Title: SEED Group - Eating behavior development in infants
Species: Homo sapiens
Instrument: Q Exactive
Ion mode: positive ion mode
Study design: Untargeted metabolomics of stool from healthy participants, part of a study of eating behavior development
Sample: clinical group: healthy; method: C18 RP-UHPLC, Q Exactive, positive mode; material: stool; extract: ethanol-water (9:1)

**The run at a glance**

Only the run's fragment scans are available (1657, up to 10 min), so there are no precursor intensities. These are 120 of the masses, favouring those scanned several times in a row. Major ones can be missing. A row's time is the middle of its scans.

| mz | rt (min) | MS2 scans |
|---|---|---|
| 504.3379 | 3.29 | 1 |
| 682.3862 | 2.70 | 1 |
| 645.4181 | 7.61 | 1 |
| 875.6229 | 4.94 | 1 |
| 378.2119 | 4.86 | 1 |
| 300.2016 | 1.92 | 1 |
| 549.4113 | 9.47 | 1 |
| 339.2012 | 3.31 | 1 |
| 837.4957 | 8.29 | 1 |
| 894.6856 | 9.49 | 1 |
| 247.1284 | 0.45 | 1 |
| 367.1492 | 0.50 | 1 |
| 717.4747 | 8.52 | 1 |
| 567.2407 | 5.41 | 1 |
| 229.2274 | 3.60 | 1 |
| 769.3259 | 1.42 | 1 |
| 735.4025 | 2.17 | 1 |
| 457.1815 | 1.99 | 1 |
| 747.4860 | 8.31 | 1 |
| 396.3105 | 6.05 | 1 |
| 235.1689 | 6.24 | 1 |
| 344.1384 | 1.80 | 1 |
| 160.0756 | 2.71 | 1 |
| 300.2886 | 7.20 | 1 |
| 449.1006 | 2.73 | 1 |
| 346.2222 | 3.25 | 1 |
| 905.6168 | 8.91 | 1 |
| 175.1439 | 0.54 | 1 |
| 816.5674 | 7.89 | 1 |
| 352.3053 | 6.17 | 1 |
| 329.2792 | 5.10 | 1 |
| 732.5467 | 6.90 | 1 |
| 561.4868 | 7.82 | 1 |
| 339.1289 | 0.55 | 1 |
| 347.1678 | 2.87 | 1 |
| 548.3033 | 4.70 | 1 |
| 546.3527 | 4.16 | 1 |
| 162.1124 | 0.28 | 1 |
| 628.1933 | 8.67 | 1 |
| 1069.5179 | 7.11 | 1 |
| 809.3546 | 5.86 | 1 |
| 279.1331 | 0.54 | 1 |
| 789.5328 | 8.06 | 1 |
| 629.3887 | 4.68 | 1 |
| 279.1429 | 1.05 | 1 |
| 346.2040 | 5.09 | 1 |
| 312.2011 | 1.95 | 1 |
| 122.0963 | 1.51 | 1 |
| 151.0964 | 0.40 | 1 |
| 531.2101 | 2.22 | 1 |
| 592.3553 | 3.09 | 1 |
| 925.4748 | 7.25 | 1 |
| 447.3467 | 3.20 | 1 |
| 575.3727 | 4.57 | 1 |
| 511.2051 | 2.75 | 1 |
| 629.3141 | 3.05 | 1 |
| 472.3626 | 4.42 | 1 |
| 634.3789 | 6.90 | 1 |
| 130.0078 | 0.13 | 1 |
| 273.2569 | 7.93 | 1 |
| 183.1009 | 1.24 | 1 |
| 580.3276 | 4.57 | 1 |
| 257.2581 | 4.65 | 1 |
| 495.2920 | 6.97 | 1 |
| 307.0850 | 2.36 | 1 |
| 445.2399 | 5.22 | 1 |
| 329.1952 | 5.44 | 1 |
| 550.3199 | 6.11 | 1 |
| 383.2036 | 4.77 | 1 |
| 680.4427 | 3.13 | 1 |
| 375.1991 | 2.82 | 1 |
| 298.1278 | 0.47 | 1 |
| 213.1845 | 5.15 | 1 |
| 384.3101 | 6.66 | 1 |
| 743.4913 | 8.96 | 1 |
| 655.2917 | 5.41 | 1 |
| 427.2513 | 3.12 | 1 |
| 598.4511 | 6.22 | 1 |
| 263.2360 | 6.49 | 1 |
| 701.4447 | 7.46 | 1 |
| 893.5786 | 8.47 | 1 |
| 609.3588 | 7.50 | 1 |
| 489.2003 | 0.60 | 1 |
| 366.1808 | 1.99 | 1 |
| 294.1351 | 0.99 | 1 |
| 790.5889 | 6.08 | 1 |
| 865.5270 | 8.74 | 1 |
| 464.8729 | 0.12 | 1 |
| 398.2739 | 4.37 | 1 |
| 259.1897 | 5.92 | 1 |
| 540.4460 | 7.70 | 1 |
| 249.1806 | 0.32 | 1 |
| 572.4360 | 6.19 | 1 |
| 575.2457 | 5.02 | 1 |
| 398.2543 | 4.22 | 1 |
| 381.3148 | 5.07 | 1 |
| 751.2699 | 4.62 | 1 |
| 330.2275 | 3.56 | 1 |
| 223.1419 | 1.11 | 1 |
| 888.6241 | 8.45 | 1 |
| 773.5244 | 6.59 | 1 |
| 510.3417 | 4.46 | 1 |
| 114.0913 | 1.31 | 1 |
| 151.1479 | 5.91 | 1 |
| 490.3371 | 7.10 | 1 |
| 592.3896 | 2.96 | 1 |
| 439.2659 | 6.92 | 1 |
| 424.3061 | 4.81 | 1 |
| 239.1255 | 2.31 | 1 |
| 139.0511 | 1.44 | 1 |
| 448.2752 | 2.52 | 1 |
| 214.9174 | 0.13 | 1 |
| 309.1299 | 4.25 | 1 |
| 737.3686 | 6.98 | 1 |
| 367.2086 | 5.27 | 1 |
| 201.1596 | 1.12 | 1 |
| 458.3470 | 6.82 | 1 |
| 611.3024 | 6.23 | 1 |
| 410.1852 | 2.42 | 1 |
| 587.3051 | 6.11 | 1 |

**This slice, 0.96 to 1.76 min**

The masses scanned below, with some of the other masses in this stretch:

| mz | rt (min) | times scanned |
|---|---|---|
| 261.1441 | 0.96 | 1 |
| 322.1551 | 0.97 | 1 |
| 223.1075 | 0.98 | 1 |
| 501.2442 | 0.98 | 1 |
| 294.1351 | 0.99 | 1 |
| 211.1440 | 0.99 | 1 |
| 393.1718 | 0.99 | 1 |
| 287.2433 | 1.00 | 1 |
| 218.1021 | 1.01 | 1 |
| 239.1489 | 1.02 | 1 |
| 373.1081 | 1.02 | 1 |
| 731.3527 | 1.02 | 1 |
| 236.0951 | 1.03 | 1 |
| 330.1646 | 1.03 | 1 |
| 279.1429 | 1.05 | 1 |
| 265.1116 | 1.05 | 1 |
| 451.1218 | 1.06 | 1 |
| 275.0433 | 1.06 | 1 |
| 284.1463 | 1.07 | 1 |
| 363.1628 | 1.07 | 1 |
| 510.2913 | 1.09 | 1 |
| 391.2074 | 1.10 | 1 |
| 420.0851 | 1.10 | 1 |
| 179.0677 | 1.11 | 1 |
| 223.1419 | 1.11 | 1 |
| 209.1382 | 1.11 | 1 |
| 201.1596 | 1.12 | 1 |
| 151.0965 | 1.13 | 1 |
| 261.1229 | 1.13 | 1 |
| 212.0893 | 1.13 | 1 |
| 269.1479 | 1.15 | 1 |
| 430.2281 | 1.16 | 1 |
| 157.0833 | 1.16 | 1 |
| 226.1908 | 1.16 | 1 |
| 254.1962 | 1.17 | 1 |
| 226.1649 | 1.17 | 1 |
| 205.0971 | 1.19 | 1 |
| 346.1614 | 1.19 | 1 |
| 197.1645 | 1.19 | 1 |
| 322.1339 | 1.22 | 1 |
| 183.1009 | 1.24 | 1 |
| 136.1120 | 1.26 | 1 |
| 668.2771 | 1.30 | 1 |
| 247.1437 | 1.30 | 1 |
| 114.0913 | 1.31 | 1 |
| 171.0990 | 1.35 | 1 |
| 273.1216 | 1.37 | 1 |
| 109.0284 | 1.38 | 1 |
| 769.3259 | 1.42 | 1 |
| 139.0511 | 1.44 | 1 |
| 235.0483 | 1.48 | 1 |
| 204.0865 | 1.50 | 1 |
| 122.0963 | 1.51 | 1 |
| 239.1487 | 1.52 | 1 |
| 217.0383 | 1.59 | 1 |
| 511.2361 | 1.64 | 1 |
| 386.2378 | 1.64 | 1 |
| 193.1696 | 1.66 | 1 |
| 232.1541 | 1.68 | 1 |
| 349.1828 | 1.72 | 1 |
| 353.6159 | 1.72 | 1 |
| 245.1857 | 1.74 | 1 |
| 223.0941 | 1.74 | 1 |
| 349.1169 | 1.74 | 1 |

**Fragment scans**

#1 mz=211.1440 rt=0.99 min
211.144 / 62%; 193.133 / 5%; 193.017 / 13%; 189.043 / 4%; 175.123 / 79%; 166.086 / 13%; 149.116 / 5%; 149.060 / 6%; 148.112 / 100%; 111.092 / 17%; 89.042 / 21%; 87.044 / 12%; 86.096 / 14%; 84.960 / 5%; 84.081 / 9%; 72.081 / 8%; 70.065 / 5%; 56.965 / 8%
Composition C11H19N2O2+; not identified further. Confidence 1.00.
Peak formulas, by exact mass:
- 70.065 C4H8N+
- 72.081 C4H10N+
- 84.081 C5H10N+
- 86.096 C5H12N+
- 87.044 C4H7O2+
- 111.092 C6H11N2+
- 148.112 C10H14N+
- 166.086 C9H12NO2+
- 175.123 C11H15N2+
- 193.133 C11H17N2O+
- 211.144 precursor

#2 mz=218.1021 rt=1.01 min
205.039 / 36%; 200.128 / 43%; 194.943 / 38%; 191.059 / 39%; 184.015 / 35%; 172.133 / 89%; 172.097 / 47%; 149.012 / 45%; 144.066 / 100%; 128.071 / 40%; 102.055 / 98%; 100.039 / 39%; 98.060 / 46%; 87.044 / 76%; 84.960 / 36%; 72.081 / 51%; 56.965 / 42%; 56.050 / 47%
Composition C9H16NO5+; not identified further. Confidence 0.94.
Peak formulas, by exact mass:
- 56.050 C3H6N+
- 72.081 C4H10N+
- 87.044 C4H7O2+
- 98.060 C5H8NO+
- 100.039 C4H6NO2+
- 102.055 C4H8NO2+
- 128.071 C6H10NO2+
- 144.066 C6H10NO3+
- 172.097 C8H14NO3+
Possible structures for C9H15NO5 [M+H]+ (probability):
- Diethyl acetamidomalonate, CCOC(=O)C(NC(C)=O)C(=O)OCC, p=0.14
- O=C(O)CCCN1COCCOC=CO1 (in silico), p=0.03
- other, p=0.83

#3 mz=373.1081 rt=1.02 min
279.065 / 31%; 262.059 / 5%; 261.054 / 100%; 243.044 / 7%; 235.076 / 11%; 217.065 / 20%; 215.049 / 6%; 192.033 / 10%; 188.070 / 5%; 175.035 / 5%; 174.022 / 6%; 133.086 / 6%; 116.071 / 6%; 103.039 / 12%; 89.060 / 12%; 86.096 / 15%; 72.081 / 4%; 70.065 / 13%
Fragments with one fitting formula: 116.071 C5H10NO2+, 103.039 C4H7O3+, 89.060 C4H9O2+, 86.096 C5H12N+, 70.065 C4H8N+. Commonly read as 86.096 (leucine or isoleucine immonium), though other structures fit.

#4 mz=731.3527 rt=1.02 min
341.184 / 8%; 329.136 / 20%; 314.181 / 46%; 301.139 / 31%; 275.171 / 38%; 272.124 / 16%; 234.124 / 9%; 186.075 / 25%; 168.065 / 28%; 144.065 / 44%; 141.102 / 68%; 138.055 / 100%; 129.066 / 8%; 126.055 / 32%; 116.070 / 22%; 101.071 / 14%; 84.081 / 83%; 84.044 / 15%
Fragments with one fitting formula: 144.065 C6H10NO3+, 138.055 C7H8NO2+, 129.066 C5H9N2O2+, 126.055 C6H8NO2+, 116.070 C5H10NO2+, 101.071 C4H9N2O+, 84.081 C5H10N+, 84.044 C4H6NO+. Commonly read as 84.081 (lysine or pipecolate immonium), 84.044 (glutamate or glutamine fragment), though other structures fit.

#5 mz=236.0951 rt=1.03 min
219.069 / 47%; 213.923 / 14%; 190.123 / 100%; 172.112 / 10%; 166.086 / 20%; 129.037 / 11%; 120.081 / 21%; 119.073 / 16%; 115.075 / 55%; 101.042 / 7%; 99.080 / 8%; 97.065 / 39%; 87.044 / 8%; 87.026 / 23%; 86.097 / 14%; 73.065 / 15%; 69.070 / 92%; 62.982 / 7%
Ion C9H18NO4S+, likely [M+H]+ of C9H17NO4S; structure open. Confidence 0.96.
Peak formulas, by exact mass:
- 69.070 C5H9+
- 73.065 C4H9O+
- 86.097 C5H12N+
- 87.026 C4H7S+
- 87.044 C4H7O2+
- 97.065 C6H9O+
- 99.080 C6H11O+
- 101.042 C5H9S+
- 115.075 C6H11O2+
- 119.073 C8H9N+•
- 120.081 C8H10N+
- 129.037 C6H9OS+
- 166.086 C9H12NO2+
- 219.069 C9H15O4S+
Possible structures for C9H17NO4S [M+H]+ (probability):
- 6-(2-amino-2-carboxyethyl)sulfanylhexanoic acid, NC(CSCCCCCC(=O)O)C(=O)O, p=0.41
- CCCC(CC(=O)O)SCC(N)C(=O)O (in silico), p=0.03
- other, p=0.56

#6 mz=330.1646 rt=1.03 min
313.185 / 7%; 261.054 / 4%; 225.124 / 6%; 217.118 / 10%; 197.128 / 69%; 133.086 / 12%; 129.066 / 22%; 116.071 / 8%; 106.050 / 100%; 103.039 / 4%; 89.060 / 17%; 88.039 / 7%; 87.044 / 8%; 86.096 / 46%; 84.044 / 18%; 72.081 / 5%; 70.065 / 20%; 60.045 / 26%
Composition C14H24N3O6+; not identified further. Confidence 1.00.
Peak formulas, by exact mass:
- 60.045 C2H6NO+
- 70.065 C4H8N+
- 72.081 C4H10N+
- 84.044 C4H6NO+
- 86.096 C5H12N+
- 87.044 C4H7O2+
- 88.039 C3H6NO2+
- 89.060 C4H9O2+
- 103.039 C4H7O3+
- 106.050 C3H8NO3+
- 116.071 C5H10NO2+
- 129.066 C5H9N2O2+
- 197.128 C10H17N2O2+
- 217.118 C9H17N2O4+
- 225.124 C11H17N2O3+

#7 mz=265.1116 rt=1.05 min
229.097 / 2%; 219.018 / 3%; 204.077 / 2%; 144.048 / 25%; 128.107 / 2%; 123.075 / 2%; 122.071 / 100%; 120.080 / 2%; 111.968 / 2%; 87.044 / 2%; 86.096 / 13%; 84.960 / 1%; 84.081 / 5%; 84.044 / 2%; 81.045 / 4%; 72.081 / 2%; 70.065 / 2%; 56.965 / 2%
Composition C12H17N4OS+; not identified further. Confidence 1.00.
Peak formulas, by exact mass:
- 84.081 C5H10N+
- 86.096 C5H12N+
- 122.071 C6H8N3+
- 144.048 C6H10NOS+

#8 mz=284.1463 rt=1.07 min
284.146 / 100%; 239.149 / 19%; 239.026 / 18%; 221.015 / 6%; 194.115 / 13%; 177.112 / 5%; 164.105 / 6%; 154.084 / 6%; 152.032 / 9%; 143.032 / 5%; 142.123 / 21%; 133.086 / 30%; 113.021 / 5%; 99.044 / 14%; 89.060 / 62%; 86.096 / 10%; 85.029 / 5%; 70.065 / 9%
Fragments with one fitting formula: 142.123 C8H16NO+, 99.044 C5H7O2+, 89.060 C4H9O2+, 86.096 C5H12N+, 85.029 C4H5O2+, 70.065 C4H8N+. Commonly read as 89.060 (polyethylene glycol unit), 86.096 (leucine or isoleucine immonium), though other structures fit.

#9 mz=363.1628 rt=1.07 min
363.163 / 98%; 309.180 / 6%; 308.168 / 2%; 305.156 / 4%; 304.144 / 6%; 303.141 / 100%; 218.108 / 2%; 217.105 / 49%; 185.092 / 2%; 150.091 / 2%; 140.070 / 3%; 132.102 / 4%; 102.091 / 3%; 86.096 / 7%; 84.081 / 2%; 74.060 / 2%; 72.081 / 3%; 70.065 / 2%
Ion C14H28NaO9+, likely [M+Na]+ of C14H28O9; structure open. Confidence 0.87.
Peak formulas, by exact mass:
- 217.105 C8H18NaO5+
- 303.141 C12H24NaO7+
- 363.163 precursor
Possible structures for C14H28O9 [M+Na]+ (probability):
- CC1OC(OCCOCCOCCOCCO)C(O)C(O)C1O (in silico), p=0.14
- other, p=0.86

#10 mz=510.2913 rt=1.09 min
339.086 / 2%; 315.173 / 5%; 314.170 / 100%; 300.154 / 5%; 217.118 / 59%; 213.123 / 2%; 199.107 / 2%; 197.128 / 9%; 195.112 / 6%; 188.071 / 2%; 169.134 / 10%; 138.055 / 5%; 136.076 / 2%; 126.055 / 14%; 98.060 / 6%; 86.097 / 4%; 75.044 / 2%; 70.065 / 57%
Ion C24H40N5O7+, likely [M+H]+ of C24H39N5O7; structure open. This scan alone may not settle the call. Confidence 0.85.
Peak formulas, by exact mass:
- 70.065 C4H8N+
- 86.097 C5H12N+
- 98.060 C5H8NO+
- 126.055 C6H8NO2+
- 138.055 C7H8NO2+
- 169.134 C9H17N2O+
- 195.112 C10H15N2O2+
- 197.128 C10H17N2O2+
- 217.118 C9H17N2O4+
- 300.154 C13H22N3O5+
- 314.170 C14H24N3O5+

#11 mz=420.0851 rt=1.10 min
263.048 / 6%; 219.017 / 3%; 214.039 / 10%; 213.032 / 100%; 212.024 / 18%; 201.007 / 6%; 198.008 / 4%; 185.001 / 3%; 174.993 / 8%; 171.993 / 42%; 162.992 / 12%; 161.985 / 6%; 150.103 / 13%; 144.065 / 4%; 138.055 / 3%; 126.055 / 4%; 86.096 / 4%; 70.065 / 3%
Tentative formulas, best first: C18H18N3O7S+ 0.61. If right, neutral C18H17N3O7S, [M+H]+. Under C18H18N3O7S+: fragments: 263.048 C12H11N2O3S+, 201.007 C4H9O7S+, 161.985 C4H4NO4S+, 150.103 C8H12N3+, 126.055 C6H8NO2+.

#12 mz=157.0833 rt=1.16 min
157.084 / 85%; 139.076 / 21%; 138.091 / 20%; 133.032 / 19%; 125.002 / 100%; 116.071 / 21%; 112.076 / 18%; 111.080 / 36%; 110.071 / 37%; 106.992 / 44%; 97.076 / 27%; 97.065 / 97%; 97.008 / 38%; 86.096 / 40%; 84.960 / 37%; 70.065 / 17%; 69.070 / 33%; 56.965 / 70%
Fragments with one fitting formula: 116.071 C5H10NO2+, 112.076 C6H10NO+, 110.071 C5H8N3+, 97.076 C5H9N2+. Commonly read as 110.071 (histidine immonium), though other structures fit.

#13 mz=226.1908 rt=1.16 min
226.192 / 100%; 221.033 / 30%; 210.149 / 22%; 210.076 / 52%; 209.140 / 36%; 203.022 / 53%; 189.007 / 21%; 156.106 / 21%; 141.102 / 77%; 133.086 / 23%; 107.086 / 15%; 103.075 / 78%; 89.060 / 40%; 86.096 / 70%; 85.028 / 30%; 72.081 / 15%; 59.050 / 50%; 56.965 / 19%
Fragments with one fitting formula: 107.086 C8H11+, 86.096 C5H12N+, 72.081 C4H10N+, 59.050 C3H7O+. Commonly read as 86.096 (leucine or isoleucine immonium), though other structures fit.

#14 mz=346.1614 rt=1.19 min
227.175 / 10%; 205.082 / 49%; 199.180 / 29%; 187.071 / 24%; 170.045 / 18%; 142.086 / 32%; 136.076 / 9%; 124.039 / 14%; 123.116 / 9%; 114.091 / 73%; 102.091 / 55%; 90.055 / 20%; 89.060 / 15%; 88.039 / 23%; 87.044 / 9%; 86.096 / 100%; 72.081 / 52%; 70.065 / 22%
Ion C14H24N3O7+, likely [M+H]+ of C14H23N3O7; structure open. Confidence 0.98.
Peak formulas, by exact mass:
- 70.065 C4H8N+
- 72.081 C4H10N+
- 86.096 C5H12N+
- 87.044 C4H7O2+
- 88.039 C3H6NO2+
- 89.060 C4H9O2+
- 90.055 C3H8NO2+
- 102.091 C5H12NO+
- 114.091 C6H12NO+
- 123.116 C9H15+
- 124.039 C6H6NO2+
- 136.076 C8H10NO+
- 142.086 C7H12NO2+
- 170.045 C7H8NO4+
- 187.071 C7H11N2O4+
- 199.180 C11H23N2O+
- 205.082 C7H13N2O5+
- 227.175 C12H23N2O2+
Possible structures for C14H23N3O7 [M+H]+ (probability):
- CC(=O)NC(C(=O)NC(CC(=O)O)C(=O)NC(C)C(=O)O)C(C)C (in silico), p=0.12
- other, p=0.88

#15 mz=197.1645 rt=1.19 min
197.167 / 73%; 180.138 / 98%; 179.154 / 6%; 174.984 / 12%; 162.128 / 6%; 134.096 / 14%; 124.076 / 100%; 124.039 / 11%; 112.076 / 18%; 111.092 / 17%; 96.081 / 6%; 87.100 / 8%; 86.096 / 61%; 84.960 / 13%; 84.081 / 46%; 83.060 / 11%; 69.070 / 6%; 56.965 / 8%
Composition C11H21N2O+; not identified further. Confidence 0.95.
Peak formulas, by exact mass:
- 69.070 C5H9+
- 83.060 C4H7N2+
- 84.081 C5H10N+
- 86.096 C5H12N+
- 96.081 C6H10N+
- 111.092 C6H11N2+
- 112.076 C6H10NO+
- 124.076 C7H10NO+
- 134.096 C9H12N+
- 162.128 C11H16N+
- 179.154 C11H19N2+
- 180.138 C11H18NO+
- 197.167 precursor

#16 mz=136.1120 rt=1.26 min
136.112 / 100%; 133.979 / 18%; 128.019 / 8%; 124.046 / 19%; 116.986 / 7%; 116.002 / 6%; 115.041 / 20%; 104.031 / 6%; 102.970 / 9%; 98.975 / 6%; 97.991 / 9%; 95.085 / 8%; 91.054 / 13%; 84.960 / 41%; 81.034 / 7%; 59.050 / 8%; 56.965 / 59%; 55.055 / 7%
Best ion formula, uncertain: C9H14N+. Some main peaks are unassigned, so the spectrum may be mixed.

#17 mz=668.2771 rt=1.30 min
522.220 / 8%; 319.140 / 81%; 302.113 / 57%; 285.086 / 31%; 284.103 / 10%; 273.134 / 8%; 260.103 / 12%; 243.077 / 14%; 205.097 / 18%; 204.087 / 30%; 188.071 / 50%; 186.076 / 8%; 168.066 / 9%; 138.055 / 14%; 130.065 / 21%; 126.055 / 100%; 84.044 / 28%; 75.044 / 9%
Ion C29H42N5O13+, likely [M+H]+ of C29H41N5O13; structure open. Confidence 0.92.
Peak formulas, by exact mass:
- 75.044 C3H7O2+
- 84.044 C4H6NO+
- 126.055 C6H8NO2+
- 130.065 C9H8N+
- 138.055 C7H8NO2+
- 168.066 C8H10NO3+
- 186.076 C8H12NO4+
- 188.071 C11H10NO2+
- 204.087 C8H14NO5+
- 205.097 C11H13N2O2+
- 243.077 C13H11N2O3+
- 260.103 C13H14N3O3+
- 284.103 C15H14N3O3+
- 285.086 C15H13N2O4+
- 302.113 C15H16N3O4+
- 522.220 C23H32N5O9+

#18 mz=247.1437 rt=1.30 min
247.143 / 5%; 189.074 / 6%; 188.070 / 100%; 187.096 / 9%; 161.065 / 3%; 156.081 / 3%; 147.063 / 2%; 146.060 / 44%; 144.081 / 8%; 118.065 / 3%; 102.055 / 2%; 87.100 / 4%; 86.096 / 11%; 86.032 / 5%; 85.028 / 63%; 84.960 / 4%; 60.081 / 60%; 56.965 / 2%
[M+H]+ of C14H18N2O2. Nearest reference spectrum Hypaphorine, C[N+](C)(C)C(Cc1c[nH]c2ccccc12)C(=O)[O-]; the fit is partial, so an isomer is as likely.
Peak formulas, by exact mass:
- 60.081 C3H10N+
- 118.065 C8H8N+
- 144.081 C10H10N+
- 146.060 C9H8NO+
- 188.070 C11H10NO2+
- 247.143 precursor

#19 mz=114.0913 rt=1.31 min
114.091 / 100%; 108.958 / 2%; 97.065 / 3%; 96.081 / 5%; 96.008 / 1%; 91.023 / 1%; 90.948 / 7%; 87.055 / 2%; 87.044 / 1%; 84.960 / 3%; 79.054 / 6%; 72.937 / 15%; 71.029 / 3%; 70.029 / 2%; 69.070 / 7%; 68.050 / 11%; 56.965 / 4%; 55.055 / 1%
Tentatively Caprolactam, OC1=NCCCCC1 (C6H11NO, [M+H]+).

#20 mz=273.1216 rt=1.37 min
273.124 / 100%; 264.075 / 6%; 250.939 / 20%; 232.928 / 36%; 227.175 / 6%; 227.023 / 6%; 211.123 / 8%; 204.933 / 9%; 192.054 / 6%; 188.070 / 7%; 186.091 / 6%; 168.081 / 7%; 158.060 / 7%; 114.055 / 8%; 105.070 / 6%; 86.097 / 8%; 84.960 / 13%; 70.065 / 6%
Fragments with one fitting formula: 114.055 C5H8NO2+, 105.070 C8H9+, 86.097 C5H12N+, 70.065 C4H8N+. Commonly read as 86.097 (leucine or isoleucine immonium), 70.065 (proline immonium), though other structures fit.

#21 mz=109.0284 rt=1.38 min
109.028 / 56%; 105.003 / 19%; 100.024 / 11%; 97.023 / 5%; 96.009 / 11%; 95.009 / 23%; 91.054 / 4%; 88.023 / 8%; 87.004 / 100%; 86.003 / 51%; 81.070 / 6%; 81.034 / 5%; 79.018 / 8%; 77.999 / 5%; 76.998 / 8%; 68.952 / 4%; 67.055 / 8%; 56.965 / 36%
Best ion formula, uncertain: C6H5O2+. Possibly formed in the source. Some main peaks are unassigned, so the spectrum may be mixed.

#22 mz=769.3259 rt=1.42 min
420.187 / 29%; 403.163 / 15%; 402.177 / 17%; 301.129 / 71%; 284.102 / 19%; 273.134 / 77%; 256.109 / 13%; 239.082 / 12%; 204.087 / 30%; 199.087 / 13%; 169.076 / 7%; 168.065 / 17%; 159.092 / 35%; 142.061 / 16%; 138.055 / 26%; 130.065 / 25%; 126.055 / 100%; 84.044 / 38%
Best ion formula, uncertain: C33H49N6O15+. Confidence 0.59.
Peak formulas, by exact mass:
- 84.044 C4H6NO+
- 126.055 C6H8NO2+
- 130.065 C9H8N+
- 138.055 C7H8NO2+
- 142.061 C5H8N3O2+
- 159.092 C10H11N2+
- 168.065 C8H10NO3+
- 169.076 C11H9N2+
- 199.087 C12H11N2O+
- 239.082 C14H11N2O2+

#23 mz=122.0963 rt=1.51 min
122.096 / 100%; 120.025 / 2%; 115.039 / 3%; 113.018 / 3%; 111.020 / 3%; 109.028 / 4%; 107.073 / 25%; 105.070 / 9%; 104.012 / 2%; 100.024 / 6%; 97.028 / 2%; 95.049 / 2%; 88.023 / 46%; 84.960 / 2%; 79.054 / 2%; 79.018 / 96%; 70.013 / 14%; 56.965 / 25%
Best ion formula, uncertain: C8H12N+. Another ion of the same compound would help confirm this. Some main peaks are unassigned, so the spectrum may be mixed.

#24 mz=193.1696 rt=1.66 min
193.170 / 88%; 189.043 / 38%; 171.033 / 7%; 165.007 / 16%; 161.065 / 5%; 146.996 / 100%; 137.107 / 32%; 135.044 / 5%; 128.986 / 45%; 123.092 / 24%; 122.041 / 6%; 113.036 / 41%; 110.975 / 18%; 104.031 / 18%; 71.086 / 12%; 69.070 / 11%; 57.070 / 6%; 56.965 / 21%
Best ion formula, uncertain: C12H21N2+. This scan alone may not settle the call. Some main peaks are unassigned, so the spectrum may be mixed.

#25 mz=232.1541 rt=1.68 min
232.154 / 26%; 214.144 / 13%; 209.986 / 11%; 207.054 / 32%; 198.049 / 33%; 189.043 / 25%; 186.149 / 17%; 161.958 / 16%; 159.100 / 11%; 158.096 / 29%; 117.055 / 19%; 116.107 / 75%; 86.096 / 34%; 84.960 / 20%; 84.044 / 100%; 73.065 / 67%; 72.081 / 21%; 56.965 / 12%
Composition C11H22NO4+; not identified further. Confidence 1.00. Class: Carboxylic acids and derivatives.
Peak formulas, by exact mass:
- 72.081 C4H10N+
- 73.065 C4H9O+
- 84.044 C4H6NO+
- 86.096 C5H12N+
- 116.107 C6H14NO+
- 117.055 C5H9O3+
- 186.149 C10H20NO2+
- 214.144 C11H20NO3+
- 232.154 precursor

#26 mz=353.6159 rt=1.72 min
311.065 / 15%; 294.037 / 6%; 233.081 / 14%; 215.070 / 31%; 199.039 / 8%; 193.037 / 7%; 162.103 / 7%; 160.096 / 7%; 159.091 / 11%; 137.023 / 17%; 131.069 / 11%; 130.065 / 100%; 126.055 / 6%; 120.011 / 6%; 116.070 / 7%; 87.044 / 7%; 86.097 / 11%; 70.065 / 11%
Fragments with one fitting formula: 130.065 C9H8N+, 116.070 C5H10NO2+, 87.044 C4H7O2+, 86.097 C5H12N+, 70.065 C4H8N+. Commonly read as 130.065 (indole methylene), though other structures fit.

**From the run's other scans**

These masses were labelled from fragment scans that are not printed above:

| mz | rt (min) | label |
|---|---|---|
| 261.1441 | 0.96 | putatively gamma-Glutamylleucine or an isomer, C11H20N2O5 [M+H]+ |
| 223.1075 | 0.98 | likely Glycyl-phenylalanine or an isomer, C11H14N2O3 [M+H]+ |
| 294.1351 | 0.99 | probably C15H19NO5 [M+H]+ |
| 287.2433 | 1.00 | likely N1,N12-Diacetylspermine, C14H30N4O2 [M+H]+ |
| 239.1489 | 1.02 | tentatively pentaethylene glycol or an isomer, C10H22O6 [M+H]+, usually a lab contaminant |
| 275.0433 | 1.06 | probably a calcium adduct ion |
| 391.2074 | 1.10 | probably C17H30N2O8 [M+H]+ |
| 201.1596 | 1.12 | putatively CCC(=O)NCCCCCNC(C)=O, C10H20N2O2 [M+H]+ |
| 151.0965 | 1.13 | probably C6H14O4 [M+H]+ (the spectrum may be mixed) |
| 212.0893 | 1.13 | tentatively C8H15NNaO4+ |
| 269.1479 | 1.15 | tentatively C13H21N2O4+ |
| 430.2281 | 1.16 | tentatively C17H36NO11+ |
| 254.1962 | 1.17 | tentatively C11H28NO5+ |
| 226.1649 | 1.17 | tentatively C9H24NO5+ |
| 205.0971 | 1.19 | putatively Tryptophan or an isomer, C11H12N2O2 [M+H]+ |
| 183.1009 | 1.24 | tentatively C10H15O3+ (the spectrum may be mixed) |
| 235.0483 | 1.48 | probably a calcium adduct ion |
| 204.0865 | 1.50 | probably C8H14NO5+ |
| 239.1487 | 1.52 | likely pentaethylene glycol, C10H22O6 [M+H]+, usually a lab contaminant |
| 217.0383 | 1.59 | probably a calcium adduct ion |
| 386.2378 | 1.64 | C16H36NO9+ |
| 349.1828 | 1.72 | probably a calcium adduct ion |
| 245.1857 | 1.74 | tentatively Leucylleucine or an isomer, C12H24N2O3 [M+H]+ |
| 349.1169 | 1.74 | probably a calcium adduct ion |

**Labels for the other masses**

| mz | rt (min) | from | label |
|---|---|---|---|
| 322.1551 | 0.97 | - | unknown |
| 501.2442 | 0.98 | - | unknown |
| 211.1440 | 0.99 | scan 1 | C11H19N2O2+ |
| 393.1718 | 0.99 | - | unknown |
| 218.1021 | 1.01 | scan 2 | C9H16NO5+ |
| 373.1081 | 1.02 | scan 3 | unknown |
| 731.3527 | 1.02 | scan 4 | unknown |
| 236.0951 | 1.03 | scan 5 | probably C9H17NO4S [M+H]+ |
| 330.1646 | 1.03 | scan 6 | C14H24N3O6+ |
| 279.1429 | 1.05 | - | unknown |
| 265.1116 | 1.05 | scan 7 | C12H17N4OS+ |
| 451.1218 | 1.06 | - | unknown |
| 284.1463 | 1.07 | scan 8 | unknown |
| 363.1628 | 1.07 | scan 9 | probably C14H28O9 [M+Na]+ |
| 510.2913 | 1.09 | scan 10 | probably C24H39N5O7 [M+H]+ |
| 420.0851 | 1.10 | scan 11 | unknown |
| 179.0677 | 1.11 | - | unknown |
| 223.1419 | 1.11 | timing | probably [M+Na]+ of the molecule that gives 201.1596 (putatively CCC(=O)NCCCCCNC(C)=O) |
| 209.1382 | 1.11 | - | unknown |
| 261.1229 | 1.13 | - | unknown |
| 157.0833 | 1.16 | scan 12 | unknown |
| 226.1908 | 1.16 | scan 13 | unknown |
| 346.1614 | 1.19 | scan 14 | probably C14H23N3O7 [M+H]+ |
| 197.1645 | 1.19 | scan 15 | C11H21N2O+ |
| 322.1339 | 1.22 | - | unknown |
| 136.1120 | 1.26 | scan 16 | tentatively C9H14N+ (the spectrum may be mixed) |
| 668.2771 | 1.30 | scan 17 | probably C29H41N5O13 [M+H]+ |
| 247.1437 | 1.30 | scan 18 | tentatively Hypaphorine or an isomer, C14H18N2O2 [M+H]+ |
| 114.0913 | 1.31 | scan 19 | tentatively Caprolactam, C6H11NO [M+H]+, usually a lab contaminant |
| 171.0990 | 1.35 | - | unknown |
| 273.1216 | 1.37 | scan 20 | unknown |
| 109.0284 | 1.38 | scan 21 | tentatively C6H5O2+ (the spectrum may be mixed) |
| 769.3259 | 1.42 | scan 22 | tentatively C33H49N6O15+ |
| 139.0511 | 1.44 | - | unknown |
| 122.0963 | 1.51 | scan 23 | tentatively C8H12N+ (the spectrum may be mixed) |
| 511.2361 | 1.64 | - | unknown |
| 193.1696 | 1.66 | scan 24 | tentatively C12H21N2+ (the spectrum may be mixed) |
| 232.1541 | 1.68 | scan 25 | C11H22NO4+ |
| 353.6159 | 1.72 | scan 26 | unknown |
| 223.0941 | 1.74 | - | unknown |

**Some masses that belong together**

- At 1.12 min, 2 masses probably come from one molecule, putatively CCC(=O)NCCCCCNC(C)=O (C10H20N2O2): 201.1596 [M+H]+ and 223.1419 [M+Na]+.